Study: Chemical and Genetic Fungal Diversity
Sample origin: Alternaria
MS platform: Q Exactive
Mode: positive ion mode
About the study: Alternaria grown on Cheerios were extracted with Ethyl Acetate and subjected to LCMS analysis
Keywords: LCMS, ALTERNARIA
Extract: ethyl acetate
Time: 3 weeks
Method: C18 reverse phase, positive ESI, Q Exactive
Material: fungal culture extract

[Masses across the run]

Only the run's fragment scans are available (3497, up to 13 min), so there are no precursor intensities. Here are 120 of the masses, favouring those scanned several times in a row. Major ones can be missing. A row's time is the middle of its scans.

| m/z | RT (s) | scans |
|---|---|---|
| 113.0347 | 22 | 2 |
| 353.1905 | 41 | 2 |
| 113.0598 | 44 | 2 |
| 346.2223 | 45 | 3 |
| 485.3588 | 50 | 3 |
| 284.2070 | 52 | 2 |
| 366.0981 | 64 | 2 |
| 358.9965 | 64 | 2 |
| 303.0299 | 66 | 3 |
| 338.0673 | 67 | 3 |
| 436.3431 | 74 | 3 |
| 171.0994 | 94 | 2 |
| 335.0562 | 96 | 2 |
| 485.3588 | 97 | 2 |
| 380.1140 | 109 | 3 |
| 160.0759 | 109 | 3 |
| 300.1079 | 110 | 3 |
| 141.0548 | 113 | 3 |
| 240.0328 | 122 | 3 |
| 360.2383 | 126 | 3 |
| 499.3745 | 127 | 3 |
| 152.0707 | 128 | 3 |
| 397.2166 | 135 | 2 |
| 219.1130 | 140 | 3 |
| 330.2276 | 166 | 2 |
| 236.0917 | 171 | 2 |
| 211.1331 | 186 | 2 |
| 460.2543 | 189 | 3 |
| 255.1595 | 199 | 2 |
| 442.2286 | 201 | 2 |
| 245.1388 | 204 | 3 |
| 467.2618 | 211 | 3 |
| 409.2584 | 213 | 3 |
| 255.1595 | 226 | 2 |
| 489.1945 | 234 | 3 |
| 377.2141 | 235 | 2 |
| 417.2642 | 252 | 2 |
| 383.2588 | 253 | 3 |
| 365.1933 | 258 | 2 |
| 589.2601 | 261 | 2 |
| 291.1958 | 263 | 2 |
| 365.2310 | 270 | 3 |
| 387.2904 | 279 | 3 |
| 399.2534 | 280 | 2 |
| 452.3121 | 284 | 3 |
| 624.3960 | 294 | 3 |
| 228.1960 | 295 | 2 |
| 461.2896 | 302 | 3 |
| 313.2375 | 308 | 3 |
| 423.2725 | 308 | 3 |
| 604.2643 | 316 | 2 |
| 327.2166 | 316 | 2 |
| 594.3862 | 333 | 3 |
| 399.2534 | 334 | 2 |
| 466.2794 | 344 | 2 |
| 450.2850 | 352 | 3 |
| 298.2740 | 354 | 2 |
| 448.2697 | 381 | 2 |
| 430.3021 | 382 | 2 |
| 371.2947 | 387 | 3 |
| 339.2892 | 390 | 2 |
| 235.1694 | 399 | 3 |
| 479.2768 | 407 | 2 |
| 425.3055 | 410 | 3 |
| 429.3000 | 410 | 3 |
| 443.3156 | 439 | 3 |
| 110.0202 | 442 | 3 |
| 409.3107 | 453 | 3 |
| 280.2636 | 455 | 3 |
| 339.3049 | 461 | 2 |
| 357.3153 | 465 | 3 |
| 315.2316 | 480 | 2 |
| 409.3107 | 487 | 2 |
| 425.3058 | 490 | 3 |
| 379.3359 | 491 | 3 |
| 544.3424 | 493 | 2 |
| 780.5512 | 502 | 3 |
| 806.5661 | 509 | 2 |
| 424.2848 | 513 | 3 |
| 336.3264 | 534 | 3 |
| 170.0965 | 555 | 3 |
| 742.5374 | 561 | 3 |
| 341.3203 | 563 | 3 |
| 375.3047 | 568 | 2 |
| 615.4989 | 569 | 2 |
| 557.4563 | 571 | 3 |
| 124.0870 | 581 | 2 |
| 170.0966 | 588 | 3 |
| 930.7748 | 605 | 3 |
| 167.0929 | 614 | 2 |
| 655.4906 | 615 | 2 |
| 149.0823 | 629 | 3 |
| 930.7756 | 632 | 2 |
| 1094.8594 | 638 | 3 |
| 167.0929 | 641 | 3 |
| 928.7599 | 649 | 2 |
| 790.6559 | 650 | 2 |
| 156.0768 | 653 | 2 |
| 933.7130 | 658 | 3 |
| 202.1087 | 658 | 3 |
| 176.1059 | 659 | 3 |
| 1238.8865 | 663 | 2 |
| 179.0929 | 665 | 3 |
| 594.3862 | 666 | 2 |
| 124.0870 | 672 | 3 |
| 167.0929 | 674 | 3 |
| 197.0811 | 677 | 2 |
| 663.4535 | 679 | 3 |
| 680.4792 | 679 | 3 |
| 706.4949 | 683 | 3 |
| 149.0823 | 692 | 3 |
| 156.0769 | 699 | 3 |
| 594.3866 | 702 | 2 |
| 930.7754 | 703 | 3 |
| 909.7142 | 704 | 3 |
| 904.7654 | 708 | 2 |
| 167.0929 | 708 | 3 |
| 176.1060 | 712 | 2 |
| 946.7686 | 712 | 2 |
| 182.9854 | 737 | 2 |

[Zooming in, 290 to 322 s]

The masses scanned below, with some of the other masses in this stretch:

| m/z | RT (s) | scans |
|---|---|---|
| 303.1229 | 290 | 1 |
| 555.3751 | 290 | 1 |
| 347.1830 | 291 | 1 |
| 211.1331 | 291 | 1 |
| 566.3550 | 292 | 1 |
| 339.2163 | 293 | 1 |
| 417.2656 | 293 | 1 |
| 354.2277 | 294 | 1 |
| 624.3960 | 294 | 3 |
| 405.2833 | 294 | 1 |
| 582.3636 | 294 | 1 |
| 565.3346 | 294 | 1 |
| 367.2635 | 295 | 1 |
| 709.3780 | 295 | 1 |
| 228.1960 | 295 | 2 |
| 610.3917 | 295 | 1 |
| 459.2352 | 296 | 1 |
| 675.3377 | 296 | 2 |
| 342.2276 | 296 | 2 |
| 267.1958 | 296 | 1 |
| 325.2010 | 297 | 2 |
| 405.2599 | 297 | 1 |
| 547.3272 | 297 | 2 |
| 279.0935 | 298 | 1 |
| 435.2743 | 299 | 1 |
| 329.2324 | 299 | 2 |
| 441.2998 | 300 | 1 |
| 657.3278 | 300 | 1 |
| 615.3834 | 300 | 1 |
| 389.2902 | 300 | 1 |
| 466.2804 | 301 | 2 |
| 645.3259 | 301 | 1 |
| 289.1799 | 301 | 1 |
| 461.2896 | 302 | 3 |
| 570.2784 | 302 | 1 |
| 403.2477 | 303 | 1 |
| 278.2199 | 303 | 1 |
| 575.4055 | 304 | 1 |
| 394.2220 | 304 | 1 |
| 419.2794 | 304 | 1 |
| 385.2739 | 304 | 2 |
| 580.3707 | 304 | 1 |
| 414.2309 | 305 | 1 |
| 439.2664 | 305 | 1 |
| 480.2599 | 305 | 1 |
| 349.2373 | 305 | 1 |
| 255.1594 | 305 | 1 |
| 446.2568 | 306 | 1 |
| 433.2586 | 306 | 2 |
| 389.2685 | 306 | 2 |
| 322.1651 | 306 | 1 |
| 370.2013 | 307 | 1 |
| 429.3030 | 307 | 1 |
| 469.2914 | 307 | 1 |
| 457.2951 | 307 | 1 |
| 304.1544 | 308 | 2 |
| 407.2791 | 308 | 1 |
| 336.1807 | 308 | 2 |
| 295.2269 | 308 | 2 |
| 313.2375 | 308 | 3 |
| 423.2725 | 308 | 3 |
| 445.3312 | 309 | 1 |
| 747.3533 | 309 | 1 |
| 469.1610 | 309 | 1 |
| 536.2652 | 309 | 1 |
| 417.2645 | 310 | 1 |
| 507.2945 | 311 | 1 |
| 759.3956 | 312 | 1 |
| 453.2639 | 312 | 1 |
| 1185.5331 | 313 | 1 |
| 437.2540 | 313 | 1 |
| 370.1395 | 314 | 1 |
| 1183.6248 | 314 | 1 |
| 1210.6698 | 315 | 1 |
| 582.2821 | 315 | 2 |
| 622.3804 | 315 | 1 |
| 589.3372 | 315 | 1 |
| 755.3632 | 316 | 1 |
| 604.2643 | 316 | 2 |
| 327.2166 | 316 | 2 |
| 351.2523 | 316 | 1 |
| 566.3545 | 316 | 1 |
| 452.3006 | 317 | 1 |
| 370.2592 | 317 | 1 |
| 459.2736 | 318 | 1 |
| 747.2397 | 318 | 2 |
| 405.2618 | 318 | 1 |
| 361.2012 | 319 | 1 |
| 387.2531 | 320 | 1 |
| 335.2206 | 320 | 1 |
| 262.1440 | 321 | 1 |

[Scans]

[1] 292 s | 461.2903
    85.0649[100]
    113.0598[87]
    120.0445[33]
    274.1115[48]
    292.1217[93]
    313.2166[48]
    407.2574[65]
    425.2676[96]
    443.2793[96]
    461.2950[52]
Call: Neutral losses: H2O to 443.2793. By mass alone: 113.0598 C6H9O2+, 85.0649 C5H9O+.

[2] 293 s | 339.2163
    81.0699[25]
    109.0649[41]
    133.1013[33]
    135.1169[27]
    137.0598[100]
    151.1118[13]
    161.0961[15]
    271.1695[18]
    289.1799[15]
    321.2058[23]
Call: Ion formula C19H31O5+; adduct and structure open. Estimated probability 1.00.
Peak formulas, by exact mass:
- m/z 81.0699 C6H9+
- m/z 109.0649 C7H9O+
- m/z 135.1169 C10H15+
- m/z 137.0598 C8H9O2+
- m/z 151.1118 C10H15O+
- m/z 161.0961 C11H13O+
- m/z 271.1695 C18H23O2+
- m/z 289.1799 C18H25O3+
- m/z 321.2058 C19H29O4+ (H2O lost)

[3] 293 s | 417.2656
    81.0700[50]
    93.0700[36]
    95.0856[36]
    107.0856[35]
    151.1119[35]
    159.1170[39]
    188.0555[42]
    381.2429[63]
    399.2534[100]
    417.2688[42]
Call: By mass alone: 159.1170 C12H15+, 151.1119 C10H15O+, 107.0856 C8H11+, 95.0856 C7H11+, 93.0700 C7H9+, 81.0700 C6H9+.

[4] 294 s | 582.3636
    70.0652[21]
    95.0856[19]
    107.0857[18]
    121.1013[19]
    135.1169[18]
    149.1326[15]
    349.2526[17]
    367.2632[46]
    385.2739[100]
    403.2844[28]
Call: Ion formula C31H52NO9+; adduct and structure open. Estimated probability 0.94.
Peak formulas, by exact mass:
- m/z 95.0856 C7H11+
- m/z 107.0857 C8H11+
- m/z 135.1169 C10H15+
- m/z 149.1326 C11H17+
- m/z 385.2739 C25H37O3+
- m/z 403.2844 C25H39O4+

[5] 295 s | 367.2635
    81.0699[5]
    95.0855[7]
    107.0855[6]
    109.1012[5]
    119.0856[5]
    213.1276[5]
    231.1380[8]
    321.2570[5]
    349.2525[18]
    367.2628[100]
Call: Ion formula C25H35O2+; adduct and structure open. Estimated probability 1.00.
Peak formulas, by exact mass:
- m/z 81.0699 C6H9+
- m/z 95.0855 C7H11+
- m/z 107.0855 C8H11+
- m/z 109.1012 C8H13+
- m/z 119.0856 C9H11+
- m/z 213.1276 C15H17O+
- m/z 231.1380 C15H19O2+
- m/z 321.2570 C24H33+ (CH2O2 lost)
- m/z 349.2525 C25H33O+ (H2O lost)
- m/z 367.2628 C25H35O2+ (precursor)

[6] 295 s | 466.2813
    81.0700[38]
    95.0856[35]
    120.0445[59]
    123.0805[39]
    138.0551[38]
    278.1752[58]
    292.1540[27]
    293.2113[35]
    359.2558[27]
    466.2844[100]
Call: Tentative composition C25H40NO7+. This scan alone may not settle the call. Estimated probability 0.80.
Peak formulas, by exact mass:
- m/z 81.0700 C6H9+
- m/z 95.0856 C7H11+
- m/z 123.0805 C8H11O+
- m/z 278.1752 C16H24NO3+
- m/z 292.1540 C16H22NO4+
- m/z 293.2113 C18H29O3+
- m/z 466.2844 C25H40NO7+ (precursor)

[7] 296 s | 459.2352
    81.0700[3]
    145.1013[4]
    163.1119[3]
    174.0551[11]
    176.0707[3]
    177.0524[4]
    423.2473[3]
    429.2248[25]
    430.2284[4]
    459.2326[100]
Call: Neutral losses: CH2O to 429.2248. By mass alone: 163.1119 C11H15O+, 145.1013 C11H13+, 81.0700 C6H9+.

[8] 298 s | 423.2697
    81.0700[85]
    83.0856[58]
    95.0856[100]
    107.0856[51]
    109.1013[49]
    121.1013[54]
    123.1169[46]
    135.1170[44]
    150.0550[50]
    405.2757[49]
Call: By mass alone: 135.1170 C10H15+, 109.1013 C8H13+, 107.0856 C8H11+, 95.0856 C7H11+, 83.0856 C6H11+, 81.0700 C6H9+.

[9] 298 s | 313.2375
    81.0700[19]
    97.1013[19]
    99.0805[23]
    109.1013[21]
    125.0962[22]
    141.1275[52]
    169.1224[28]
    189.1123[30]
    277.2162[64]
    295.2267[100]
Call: Ion formula C18H33O4+; adduct and structure open. Estimated probability 1.00.
Peak formulas, by exact mass:
- m/z 81.0700 C6H9+
- m/z 97.1013 C7H13+
- m/z 99.0805 C6H11O+
- m/z 109.1013 C8H13+
- m/z 125.0962 C8H13O+
- m/z 141.1275 C9H17O+
- m/z 169.1224 C10H17O2+
- m/z 189.1123 C9H17O4+
- m/z 277.2162 C18H29O2+ (2 H2O lost)
- m/z 295.2267 C18H31O3+ (H2O lost)

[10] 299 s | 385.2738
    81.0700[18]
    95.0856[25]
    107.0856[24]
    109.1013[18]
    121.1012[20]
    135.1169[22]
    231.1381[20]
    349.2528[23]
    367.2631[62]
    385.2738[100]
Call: Ion formula C25H37O3+; adduct and structure open. Estimated probability 1.00.
Peak formulas, by exact mass:
- m/z 81.0700 C6H9+
- m/z 95.0856 C7H11+
- m/z 107.0856 C8H11+
- m/z 109.1013 C8H13+
- m/z 135.1169 C10H15+
- m/z 231.1381 C15H19O2+
- m/z 349.2528 C25H33O+ (2 H2O lost)
- m/z 367.2631 C25H35O2+ (H2O lost)
- m/z 385.2738 C25H37O3+ (precursor)

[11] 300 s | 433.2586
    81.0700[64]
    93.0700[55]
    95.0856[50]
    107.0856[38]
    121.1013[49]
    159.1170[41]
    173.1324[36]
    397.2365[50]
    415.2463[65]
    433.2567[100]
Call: Ion formula C25H37O6+; adduct and structure open. Estimated probability 0.98.
Peak formulas, by exact mass:
- m/z 81.0700 C6H9+
- m/z 93.0700 C7H9+
- m/z 95.0856 C7H11+
- m/z 107.0856 C8H11+
- m/z 159.1170 C12H15+
- m/z 173.1324 C13H17+
- m/z 397.2365 C25H33O4+ (2 H2O lost)
- m/z 433.2567 C25H37O6+ (precursor)

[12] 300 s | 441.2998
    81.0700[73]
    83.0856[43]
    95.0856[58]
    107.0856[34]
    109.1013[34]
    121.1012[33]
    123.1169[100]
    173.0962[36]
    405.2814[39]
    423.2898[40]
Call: Tentative composition C28H41O4+. Estimated probability 0.90.
Peak formulas, by exact mass:
- m/z 81.0700 C6H9+
- m/z 83.0856 C6H11+
- m/z 95.0856 C7H11+
- m/z 107.0856 C8H11+
- m/z 109.1013 C8H13+
- m/z 173.0962 C12H13O+
- m/z 423.2898 C28H39O3+ (H2O lost)

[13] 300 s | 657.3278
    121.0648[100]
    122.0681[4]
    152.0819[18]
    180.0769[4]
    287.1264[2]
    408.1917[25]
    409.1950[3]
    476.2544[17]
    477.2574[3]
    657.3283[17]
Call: By mass alone: 152.0819 C7H10N3O+, 121.0648 C8H9O+.

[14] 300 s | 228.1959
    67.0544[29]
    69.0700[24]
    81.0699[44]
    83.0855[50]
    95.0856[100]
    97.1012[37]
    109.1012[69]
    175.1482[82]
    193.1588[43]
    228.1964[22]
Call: Ion formula C13H26NO2+; adduct and structure open. Estimated probability 1.00. Likely class: Fatty Acyls.
Peak formulas, by exact mass:
- m/z 67.0544 C5H7+
- m/z 69.0700 C5H9+
- m/z 81.0699 C6H9+
- m/z 83.0855 C6H11+
- m/z 95.0856 C7H11+
- m/z 97.1012 C7H13+
- m/z 109.1012 C8H13+
- m/z 175.1482 C13H19+ (2 H2O + NH3 lost)
- m/z 193.1588 C13H21O+ (H2O + NH3 lost)
- m/z 228.1964 C13H26NO2+ (precursor)

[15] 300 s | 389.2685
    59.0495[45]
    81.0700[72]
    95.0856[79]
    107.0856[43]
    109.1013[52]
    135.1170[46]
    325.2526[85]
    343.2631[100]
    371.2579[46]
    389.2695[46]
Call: Ion formula C24H37O4+; adduct and structure open. Estimated probability 0.99.
Peak formulas, by exact mass:
- m/z 59.0495 C3H7O+
- m/z 81.0700 C6H9+
- m/z 95.0856 C7H11+
- m/z 107.0856 C8H11+
- m/z 109.1013 C8H13+
- m/z 135.1170 C10H15+
- m/z 325.2526 C23H33O+ (CH2O2 + H2O lost)
- m/z 343.2631 C23H35O2+ (CH2O2 lost)
- m/z 371.2579 C24H35O3+ (H2O lost)
- m/z 389.2695 C24H37O4+ (precursor)

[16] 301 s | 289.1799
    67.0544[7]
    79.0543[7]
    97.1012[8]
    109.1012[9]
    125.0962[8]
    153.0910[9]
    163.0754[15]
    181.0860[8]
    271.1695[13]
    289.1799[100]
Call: Ion formula C18H25O3+; adduct and structure open. Estimated probability 1.00.
Peak formulas, by exact mass:
- m/z 67.0544 C5H7+
- m/z 79.0543 C6H7+
- m/z 97.1012 C7H13+
- m/z 109.1012 C8H13+
- m/z 125.0962 C8H13O+
- m/z 153.0910 C9H13O2+
- m/z 163.0754 C10H11O2+
- m/z 181.0860 C10H13O3+
- m/z 271.1695 C18H23O2+ (H2O lost)
- m/z 289.1799 C18H25O3+ (precursor)

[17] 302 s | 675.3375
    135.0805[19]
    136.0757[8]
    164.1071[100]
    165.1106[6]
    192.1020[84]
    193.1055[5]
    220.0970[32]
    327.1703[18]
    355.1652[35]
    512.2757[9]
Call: Tentative composition C37H47N4O8+. Estimated probability 0.51.
Peak formulas, by exact mass:
- m/z 135.0805 C9H11O+
- m/z 136.0757 C8H10NO+
- m/z 164.1071 C10H14NO+
- m/z 192.1020 C11H14NO2+
- m/z 220.0970 C12H14NO3+
- m/z 327.1703 C19H23N2O3+
- m/z 355.1652 C20H23N2O4+
- m/z 512.2757 C28H38N3O6+

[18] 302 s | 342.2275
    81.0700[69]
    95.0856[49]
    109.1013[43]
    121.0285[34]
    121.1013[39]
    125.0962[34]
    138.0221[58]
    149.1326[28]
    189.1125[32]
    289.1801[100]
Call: C18H32NO5+; most likely C18H28O5 as [M+NH4]+. No structure assigned. Estimated probability 0.98.
Peak formulas, by exact mass:
- m/z 81.0700 C6H9+
- m/z 95.0856 C7H11+
- m/z 109.1013 C8H13+
- m/z 121.0285 C7H5O2+
- m/z 125.0962 C8H13O+
- m/z 149.1326 C11H17+
- m/z 189.1125 C9H17O4+
- m/z 289.1801 C18H25O3+ (2 H2O + NH3 lost)

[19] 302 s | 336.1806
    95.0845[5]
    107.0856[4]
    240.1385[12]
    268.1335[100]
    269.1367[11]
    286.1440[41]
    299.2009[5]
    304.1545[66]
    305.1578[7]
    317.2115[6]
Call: C18H26NO5+; most likely C18H25NO5 as [M+H]+. No structure assigned. Estimated probability 0.96.
Structure candidates for C18H25NO5 [M+H]+, most likely first:
- COc1c2c(nc3occc13)C(CCC(C)(C)O)(OC)C(O)CC2 (0.29)
- something else (0.71)
Peak formulas, by exact mass:
- m/z 107.0856 C8H11+
- m/z 240.1385 C16H18NO+
- m/z 268.1335 C17H18NO2+
- m/z 286.1440 C17H20NO3+
- m/z 304.1545 C17H22NO4+ (CH4O lost)

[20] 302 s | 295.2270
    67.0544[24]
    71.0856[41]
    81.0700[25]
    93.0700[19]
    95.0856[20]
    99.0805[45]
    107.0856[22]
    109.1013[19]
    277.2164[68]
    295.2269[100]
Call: Tentatively the lipid FA 18:3;O (C18H30O3, [M+H]+). Estimated probability 0.54.
Peak formulas, by exact mass:
- m/z 67.0544 C5H7+
- m/z 71.0856 C5H11+
- m/z 81.0700 C6H9+
- m/z 93.0700 C7H9+
- m/z 95.0856 C7H11+
- m/z 99.0805 C6H11O+
- m/z 107.0856 C8H11+
- m/z 109.1013 C8H13+
- m/z 277.2164 C18H29O2+ (H2O lost)
- m/z 295.2269 C18H31O3+ (precursor)

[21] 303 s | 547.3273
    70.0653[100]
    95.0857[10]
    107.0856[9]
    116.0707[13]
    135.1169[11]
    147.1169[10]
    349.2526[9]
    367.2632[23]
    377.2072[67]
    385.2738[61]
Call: Neutral losses: C6H10O5 to 385.2738, C6H12O6 to 367.2632. By mass alone: 147.1169 C11H15+, 135.1169 C10H15+, 116.0707 C5H10NO2+, 107.0856 C8H11+, 95.0857 C7H11+, 70.0653 C4H8N+.

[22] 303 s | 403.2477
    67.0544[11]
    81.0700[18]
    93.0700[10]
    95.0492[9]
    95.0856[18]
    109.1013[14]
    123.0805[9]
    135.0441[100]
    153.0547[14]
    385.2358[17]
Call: Ion formula C24H35O5+; adduct and structure open. Estimated probability 0.98.
Peak formulas, by exact mass:
- m/z 67.0544 C5H7+
- m/z 81.0700 C6H9+
- m/z 93.0700 C7H9+
- m/z 95.0492 C6H7O+
- m/z 95.0856 C7H11+
- m/z 109.1013 C8H13+
- m/z 123.0805 C8H11O+
- m/z 135.0441 C8H7O2+
- m/z 153.0547 C8H9O3+

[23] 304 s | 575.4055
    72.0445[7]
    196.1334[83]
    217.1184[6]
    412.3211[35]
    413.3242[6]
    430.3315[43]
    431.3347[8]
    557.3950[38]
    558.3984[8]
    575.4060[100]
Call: Tentative composition C33H55N2O6+. Estimated probability 0.76.
Peak formulas, by exact mass:
- m/z 72.0445 C3H6NO+
- m/z 196.1334 C11H18NO2+
- m/z 217.1184 C9H17N2O4+
- m/z 412.3211 C27H42NO2+
- m/z 430.3315 C27H44NO3+
- m/z 557.3950 C33H53N2O5+ (H2O lost)
- m/z 575.4060 C33H55N2O6+ (precursor)

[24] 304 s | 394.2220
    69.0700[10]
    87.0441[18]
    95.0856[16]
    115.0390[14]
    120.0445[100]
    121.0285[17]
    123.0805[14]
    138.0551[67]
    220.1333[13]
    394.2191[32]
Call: C21H32NO6+; most likely C21H31NO6 as [M+H]+. No structure assigned. Estimated probability 0.90.
Peak formulas, by exact mass:
- m/z 69.0700 C5H9+
- m/z 87.0441 C4H7O2+
- m/z 95.0856 C7H11+
- m/z 115.0390 C5H7O3+
- m/z 120.0445 C7H6NO+
- m/z 121.0285 C7H5O2+
- m/z 123.0805 C8H11O+
- m/z 138.0551 C7H8NO2+
- m/z 220.1333 C13H18NO2+
- m/z 394.2191 C21H32NO6+ (precursor)

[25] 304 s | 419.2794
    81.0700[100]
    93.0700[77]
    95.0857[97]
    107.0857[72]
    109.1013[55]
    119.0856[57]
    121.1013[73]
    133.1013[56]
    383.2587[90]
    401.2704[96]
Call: Ion formula C25H39O5+; adduct and structure open. Estimated probability 1.00.
Peak formulas, by exact mass:
- m/z 81.0700 C6H9+
- m/z 93.0700 C7H9+
- m/z 95.0857 C7H11+
- m/z 107.0857 C8H11+
- m/z 109.1013 C8H13+
- m/z 119.0856 C9H11+
- m/z 383.2587 C25H35O3+ (2 H2O lost)
- m/z 401.2704 C25H37O4+ (H2O lost)

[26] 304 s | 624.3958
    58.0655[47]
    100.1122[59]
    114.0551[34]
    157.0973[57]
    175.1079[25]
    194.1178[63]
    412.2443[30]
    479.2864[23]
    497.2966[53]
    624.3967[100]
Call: C31H54N5O8+; most likely C31H53N5O8 as [M+H]+. No structure assigned. Estimated probability 0.97.
Peak formulas, by exact mass:
- m/z 58.0655 C3H8N+
- m/z 100.1122 C6H14N+
- m/z 114.0551 C5H8NO2+
- m/z 157.0973 C7H13N2O2+
- m/z 175.1079 C7H15N2O3+
- m/z 194.1178 C11H16NO2+
- m/z 412.2443 C20H34N3O6+
- m/z 479.2864 C24H39N4O6+
- m/z 497.2966 C24H41N4O7+
- m/z 624.3967 C31H54N5O8+ (precursor)

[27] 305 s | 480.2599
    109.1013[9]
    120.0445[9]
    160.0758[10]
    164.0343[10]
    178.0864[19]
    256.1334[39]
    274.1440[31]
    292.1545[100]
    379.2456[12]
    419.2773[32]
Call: Tentative composition C25H38NO8+. Estimated probability 0.51.
Peak formulas, by exact mass:
- m/z 109.1013 C8H13+
- m/z 120.0445 C7H6NO+
- m/z 160.0758 C10H10NO+
- m/z 164.0343 C8H6NO3+
- m/z 178.0864 C10H12NO2+
- m/z 256.1334 C16H18NO2+
- m/z 274.1440 C16H20NO3+
- m/z 292.1545 C16H22NO4+

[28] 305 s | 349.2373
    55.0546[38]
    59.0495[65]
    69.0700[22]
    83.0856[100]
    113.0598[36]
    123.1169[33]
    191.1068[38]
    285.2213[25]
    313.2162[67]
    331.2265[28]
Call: Ion formula C21H33O4+; adduct and structure open. Estimated probability 1.00.
Peak formulas, by exact mass:
- m/z 55.0546 C4H7+
- m/z 59.0495 C3H7O+
- m/z 69.0700 C5H9+
- m/z 83.0856 C6H11+
- m/z 113.0598 C6H9O2+
- m/z 191.1068 C12H15O2+
- m/z 285.2213 C20H29O+ (CH2O2 + H2O lost)
- m/z 313.2162 C21H29O2+ (2 H2O lost)
- m/z 331.2265 C21H31O3+ (H2O lost)

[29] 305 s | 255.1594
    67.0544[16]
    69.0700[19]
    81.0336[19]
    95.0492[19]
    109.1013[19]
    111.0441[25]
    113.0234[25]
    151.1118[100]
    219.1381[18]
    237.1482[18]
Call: Ion formula C14H23O4+; adduct and structure open. Estimated probability 0.99.
Peak formulas, by exact mass:
- m/z 67.0544 C5H7+
- m/z 69.0700 C5H9+
- m/z 81.0336 C5H5O+
- m/z 95.0492 C6H7O+
- m/z 109.1013 C8H13+
- m/z 111.0441 C6H7O2+
- m/z 113.0234 C5H5O3+
- m/z 151.1118 C10H15O+
- m/z 219.1381 C14H19O2+ (2 H2O lost)
- m/z 237.1482 C14H21O3+ (H2O lost)

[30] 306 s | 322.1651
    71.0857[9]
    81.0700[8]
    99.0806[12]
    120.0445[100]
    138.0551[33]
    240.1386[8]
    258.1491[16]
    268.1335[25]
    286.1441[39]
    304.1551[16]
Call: C17H24NO5+; most likely C17H23NO5 as [M+H]+. No structure assigned. Estimated probability 0.86.
Structure candidates for C17H23NO5 [M+H]+, most likely first:
- O=C(O)CCCCCCCCC(=O)Nc1ccccc1C(=O)O (in silico) (0.15)
- something else (0.85)
Peak formulas, by exact mass:
- m/z 71.0857 C5H11+
- m/z 81.0700 C6H9+
- m/z 99.0806 C6H11O+
- m/z 120.0445 C7H6NO+
- m/z 138.0551 C7H8NO2+
- m/z 240.1386 C16H18NO+
- m/z 258.1491 C16H20NO2+ (CH2O2 + H2O lost)
- m/z 268.1335 C17H18NO2+ (3 H2O lost)
- m/z 286.1441 C17H20NO3+ (2 H2O lost)
- m/z 304.1551 C17H22NO4+ (H2O lost)

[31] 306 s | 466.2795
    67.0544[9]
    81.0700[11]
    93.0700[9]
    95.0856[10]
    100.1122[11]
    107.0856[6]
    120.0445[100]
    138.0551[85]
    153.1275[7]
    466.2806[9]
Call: C25H40NO7+; most likely C25H39NO7 as [M+H]+. No structure assigned. Estimated probability 0.84.
Peak formulas, by exact mass:
- m/z 67.0544 C5H7+
- m/z 81.0700 C6H9+
- m/z 93.0700 C7H9+
- m/z 95.0856 C7H11+
- m/z 100.1122 C6H14N+
- m/z 107.0856 C8H11+
- m/z 120.0445 C7H6NO+
- m/z 138.0551 C7H8NO2+
- m/z 153.1275 C10H17O+
- m/z 466.2806 C25H40NO7+ (precursor)

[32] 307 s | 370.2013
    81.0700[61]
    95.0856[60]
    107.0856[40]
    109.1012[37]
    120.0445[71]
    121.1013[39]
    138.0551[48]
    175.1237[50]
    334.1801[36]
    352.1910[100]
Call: Tentative composition C22H28NO4+. Estimated probability 0.80.
Peak formulas, by exact mass:
- m/z 81.0700 C6H9+
- m/z 95.0856 C7H11+
- m/z 107.0856 C8H11+
- m/z 109.1012 C8H13+
- m/z 120.0445 C7H6NO+
- m/z 138.0551 C7H8NO2+
- m/z 334.1801 C22H24NO2+ (2 H2O lost)
- m/z 352.1910 C22H26NO3+ (H2O lost)

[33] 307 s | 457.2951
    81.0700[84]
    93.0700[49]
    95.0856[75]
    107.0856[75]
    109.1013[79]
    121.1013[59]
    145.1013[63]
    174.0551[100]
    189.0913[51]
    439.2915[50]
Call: Tentative composition C28H41O5+. Estimated probability 0.76.
Peak formulas, by exact mass:
- m/z 81.0700 C6H9+
- m/z 93.0700 C7H9+
- m/z 95.0856 C7H11+
- m/z 107.0856 C8H11+
- m/z 109.1013 C8H13+
- m/z 145.1013 C11H13+
- m/z 189.0913 C12H13O2+

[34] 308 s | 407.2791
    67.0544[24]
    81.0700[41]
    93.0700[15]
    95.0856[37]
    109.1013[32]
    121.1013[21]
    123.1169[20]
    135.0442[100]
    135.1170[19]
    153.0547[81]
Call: Tentative composition C24H39O5+. Estimated probability 0.78.
Peak formulas, by exact mass:
- m/z 67.0544 C5H7+
- m/z 81.0700 C6H9+
- m/z 93.0700 C7H9+
- m/z 95.0856 C7H11+
- m/z 109.1013 C8H13+
- m/z 135.0442 C8H7O2+
- m/z 135.1170 C10H15+
- m/z 153.0547 C8H9O3+

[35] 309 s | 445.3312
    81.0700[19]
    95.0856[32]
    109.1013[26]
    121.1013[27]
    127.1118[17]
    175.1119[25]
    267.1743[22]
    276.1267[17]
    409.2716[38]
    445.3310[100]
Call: C28H45O4+; most likely C28H44O4 as [M+H]+. No structure assigned. Estimated probability 0.82. Likely class: Steroids and steroid derivatives.
Peak formulas, by exact mass:
- m/z 81.0700 C6H9+
- m/z 95.0856 C7H11+
- m/z 109.1013 C8H13+
- m/z 127.1118 C8H15O+
- m/z 175.1119 C12H15O+
- m/z 445.3310 C28H45O4+ (precursor)

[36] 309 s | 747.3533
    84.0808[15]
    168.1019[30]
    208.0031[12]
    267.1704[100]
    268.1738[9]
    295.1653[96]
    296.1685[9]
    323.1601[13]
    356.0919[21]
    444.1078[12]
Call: By mass alone: 84.0808 C5H10N+.

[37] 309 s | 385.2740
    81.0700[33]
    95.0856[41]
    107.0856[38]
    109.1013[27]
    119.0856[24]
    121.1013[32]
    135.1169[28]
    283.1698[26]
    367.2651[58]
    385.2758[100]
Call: [M+H-H2O]+ of C25H38O4, probably terpestacin, CC1=CCC2(C)C(=O)C(O)=C(C(C)CO)C2CC=C(C)C(O)CCC(C)=CCC1. Estimated probability 0.75.
Structure candidates for C25H38O4 [M+H-H2O]+, most likely first:
- terpestacin, CC1=CCC2(C)C(=O)C(O)=C(C(C)CO)C2CC=C(C)C(O)CCC(C)=CCC1 (0.75)
- something else (0.25)
Peak formulas, by exact mass:
- m/z 81.0700 C6H9+
- m/z 95.0856 C7H11+
- m/z 107.0856 C8H11+
- m/z 109.1013 C8H13+
- m/z 119.0856 C9H11+
- m/z 135.1169 C10H15+
- m/z 283.1698 C19H23O2+
- m/z 385.2758 C25H37O3+ (precursor)

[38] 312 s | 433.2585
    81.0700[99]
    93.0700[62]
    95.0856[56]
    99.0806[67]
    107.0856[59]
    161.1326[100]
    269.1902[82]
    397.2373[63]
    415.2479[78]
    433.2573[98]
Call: Ion formula C25H37O6+; adduct and structure open. Estimated probability 0.99.
Peak formulas, by exact mass:
- m/z 81.0700 C6H9+
- m/z 93.0700 C7H9+
- m/z 95.0856 C7H11+
- m/z 99.0806 C6H11O+
- m/z 107.0856 C8H11+
- m/z 161.1326 C12H17+
- m/z 269.1902 C19H25O+
- m/z 397.2373 C25H33O4+ (2 H2O lost)
- m/z 415.2479 C25H35O5+ (H2O lost)
- m/z 433.2573 C25H37O6+ (precursor)

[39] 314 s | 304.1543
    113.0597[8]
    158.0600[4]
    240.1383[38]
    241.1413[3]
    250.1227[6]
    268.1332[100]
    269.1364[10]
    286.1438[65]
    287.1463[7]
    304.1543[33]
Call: Appears at about the same time as scan 30, and together they fit one molecule, C17H23NO5, as [M+H]+ there and [M+H-H2O]+ here. That would make the ion C17H22NO4+.
Peak formulas, by exact mass:
- m/z 113.0597 C6H9O2+
- m/z 240.1383 C16H18NO+ (CH2O2 + H2O lost)
- m/z 250.1227 C17H16NO+ (3 H2O lost)
- m/z 268.1332 C17H18NO2+ (2 H2O lost)
- m/z 286.1438 C17H20NO3+ (H2O lost)
- m/z 304.1543 C17H22NO4+ (precursor)

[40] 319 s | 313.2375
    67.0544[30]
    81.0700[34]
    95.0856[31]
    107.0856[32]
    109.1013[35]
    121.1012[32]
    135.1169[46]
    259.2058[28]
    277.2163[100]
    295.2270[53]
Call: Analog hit: FA 18:2;O3 | [M+H-H2O]+ | delta +2.0157 | +H2. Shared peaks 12, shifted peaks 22. Ion formula C18H33O4+. Most simply two more hydrogens (a reduced form), position undetermined. The formula is firmer than the structure.
Peak formulas, by exact mass:
- m/z 67.0544 C5H7+
- m/z 81.0700 C6H9+
- m/z 95.0856 C7H11+
- m/z 107.0856 C8H11+
- m/z 109.1013 C8H13+
- m/z 135.1169 C10H15+
- m/z 259.2058 C18H27O+ (3 H2O lost)
- m/z 277.2163 C18H29O2+ (2 H2O lost)
- m/z 295.2270 C18H31O3+ (H2O lost)

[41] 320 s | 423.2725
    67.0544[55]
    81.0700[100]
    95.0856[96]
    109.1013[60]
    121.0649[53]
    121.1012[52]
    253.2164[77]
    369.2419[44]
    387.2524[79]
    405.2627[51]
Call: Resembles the [M+H]+ spectrum of Isomuronic acid (CC(=O)CCCCCCCCCCCCCC1OC(=O)C(C)=C1C(=O)O, m/z 367.2479); the precursor differs by +C3H4O. 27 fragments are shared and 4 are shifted. Formula C24H38O6, [M+H]+. The link is tentative.
Peak formulas, by exact mass:
- m/z 67.0544 C5H7+
- m/z 81.0700 C6H9+
- m/z 95.0856 C7H11+
- m/z 109.1013 C8H13+
- m/z 121.0649 C8H9O+
- m/z 369.2419 C24H33O3+ (3 H2O lost)
- m/z 387.2524 C24H35O4+ (2 H2O lost)
- m/z 405.2627 C24H37O5+ (H2O lost)

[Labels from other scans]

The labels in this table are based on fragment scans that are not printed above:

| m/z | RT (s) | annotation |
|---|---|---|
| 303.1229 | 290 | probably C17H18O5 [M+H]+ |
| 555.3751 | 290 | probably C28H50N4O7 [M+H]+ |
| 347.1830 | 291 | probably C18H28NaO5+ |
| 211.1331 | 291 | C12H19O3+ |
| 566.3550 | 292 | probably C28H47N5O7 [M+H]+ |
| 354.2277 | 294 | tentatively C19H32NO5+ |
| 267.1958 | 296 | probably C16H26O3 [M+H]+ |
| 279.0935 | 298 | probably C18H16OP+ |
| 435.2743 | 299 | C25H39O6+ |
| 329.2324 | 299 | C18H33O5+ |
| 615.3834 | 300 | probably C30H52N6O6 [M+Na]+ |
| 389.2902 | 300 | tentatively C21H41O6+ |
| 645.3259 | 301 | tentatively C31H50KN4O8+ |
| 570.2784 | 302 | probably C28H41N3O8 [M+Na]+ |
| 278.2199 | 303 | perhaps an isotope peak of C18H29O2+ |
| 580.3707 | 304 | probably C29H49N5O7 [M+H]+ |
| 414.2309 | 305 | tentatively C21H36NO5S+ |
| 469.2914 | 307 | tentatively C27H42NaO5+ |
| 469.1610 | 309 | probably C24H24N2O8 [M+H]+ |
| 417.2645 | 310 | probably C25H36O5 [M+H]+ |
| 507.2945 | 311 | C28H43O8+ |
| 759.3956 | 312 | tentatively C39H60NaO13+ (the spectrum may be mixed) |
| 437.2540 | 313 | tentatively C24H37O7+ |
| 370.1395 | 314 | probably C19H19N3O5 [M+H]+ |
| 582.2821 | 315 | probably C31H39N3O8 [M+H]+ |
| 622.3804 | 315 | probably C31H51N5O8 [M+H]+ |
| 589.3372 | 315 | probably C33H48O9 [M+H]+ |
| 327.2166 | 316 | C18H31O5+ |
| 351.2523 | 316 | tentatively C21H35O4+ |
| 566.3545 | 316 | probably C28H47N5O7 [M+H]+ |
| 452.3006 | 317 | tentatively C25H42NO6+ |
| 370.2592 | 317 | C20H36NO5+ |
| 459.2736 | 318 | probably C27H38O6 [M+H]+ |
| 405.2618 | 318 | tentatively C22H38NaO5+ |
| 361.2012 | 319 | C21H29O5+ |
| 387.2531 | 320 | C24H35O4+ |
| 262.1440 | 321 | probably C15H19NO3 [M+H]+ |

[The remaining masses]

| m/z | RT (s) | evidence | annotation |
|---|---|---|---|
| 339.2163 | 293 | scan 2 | C19H31O5+ |
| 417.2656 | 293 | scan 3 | no label |
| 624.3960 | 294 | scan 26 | probably C31H53N5O8 [M+H]+ |
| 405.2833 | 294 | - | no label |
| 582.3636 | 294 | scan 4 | C31H52NO9+ |
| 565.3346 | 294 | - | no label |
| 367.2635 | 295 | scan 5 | C25H35O2+ |
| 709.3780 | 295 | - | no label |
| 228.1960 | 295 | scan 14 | C13H26NO2+ |
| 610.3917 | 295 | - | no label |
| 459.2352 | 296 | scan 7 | no label |
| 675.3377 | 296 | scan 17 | tentatively C37H47N4O8+ |
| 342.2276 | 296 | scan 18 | probably C18H28O5 [M+NH4]+ |
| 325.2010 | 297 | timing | probably [M+H]+ of the molecule that gives 342.2276 (C18H28O5) |
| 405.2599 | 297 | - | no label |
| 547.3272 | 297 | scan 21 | no label |
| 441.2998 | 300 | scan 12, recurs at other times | tentatively C28H41O4+ (perhaps background, or a peak's tail) |
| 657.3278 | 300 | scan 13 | no label |
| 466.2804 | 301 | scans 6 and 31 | probably C25H39NO7 [M+H]+ |
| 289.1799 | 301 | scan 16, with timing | probably [M+H-2H2O]+ of the molecule that gives 342.2276 (C18H28O5) |
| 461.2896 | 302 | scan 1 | no label |
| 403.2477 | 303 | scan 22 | C24H35O5+ |
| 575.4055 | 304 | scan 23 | tentatively C33H55N2O6+ |
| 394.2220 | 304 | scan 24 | probably C21H31NO6 [M+H]+ |
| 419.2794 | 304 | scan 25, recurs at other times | C25H39O5+ (perhaps background, or a peak's tail) |
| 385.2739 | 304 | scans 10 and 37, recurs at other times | likely terpestacin, C25H38O4 [M+H-H2O]+ (perhaps background, or a peak's tail) |
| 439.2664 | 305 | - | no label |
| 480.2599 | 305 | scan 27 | tentatively C25H38NO8+ |
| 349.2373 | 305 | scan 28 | C21H33O4+ |
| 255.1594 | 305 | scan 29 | C14H23O4+ |
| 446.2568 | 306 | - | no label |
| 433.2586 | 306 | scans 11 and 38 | C25H37O6+ |
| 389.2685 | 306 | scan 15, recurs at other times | C24H37O4+ (perhaps background, or a peak's tail) |
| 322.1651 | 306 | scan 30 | probably C17H23NO5 [M+H]+ |
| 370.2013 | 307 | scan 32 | tentatively C22H28NO4+ |
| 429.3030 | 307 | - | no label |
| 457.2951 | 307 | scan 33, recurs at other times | tentatively C28H41O5+ (perhaps background, or a peak's tail) |
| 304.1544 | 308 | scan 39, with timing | probably [M+H-H2O]+ of the molecule that gives 322.1651 (C17H23NO5) |
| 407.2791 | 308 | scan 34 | tentatively C24H39O5+ |
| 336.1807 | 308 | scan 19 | probably C18H25NO5 [M+H]+ |
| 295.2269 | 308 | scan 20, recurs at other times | tentatively FA 18:3;O, C18H30O3 [M+H]+ (perhaps background, or a peak's tail) |
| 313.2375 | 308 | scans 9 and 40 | C18H33O4+ |
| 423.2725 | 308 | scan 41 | probably C24H38O6 [M+H]+ |
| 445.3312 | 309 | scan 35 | probably C28H44O4 [M+H]+ |
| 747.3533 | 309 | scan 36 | no label |
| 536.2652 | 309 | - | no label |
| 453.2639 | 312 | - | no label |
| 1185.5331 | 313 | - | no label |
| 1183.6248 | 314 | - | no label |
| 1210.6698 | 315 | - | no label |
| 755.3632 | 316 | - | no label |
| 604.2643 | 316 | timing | probably [M+Na]+ of the molecule that gives 582.2821 (C31H39N3O8) |
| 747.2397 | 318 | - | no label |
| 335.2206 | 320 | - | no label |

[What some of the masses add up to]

- At 296 s, 3 masses probably come from one molecule, C18H28O5: 342.2276 [M+NH4]+, 325.2010 [M+H]+ and 289.1799 [M+H-2H2O]+.
- At 306 s, 2 masses probably come from one molecule, C17H23NO5: 322.1651 [M+H]+ and 304.1544 [M+H-H2O]+.
- At 315 s, 2 masses probably come from one molecule, C31H39N3O8: 582.2821 [M+H]+ and 604.2643 [M+Na]+.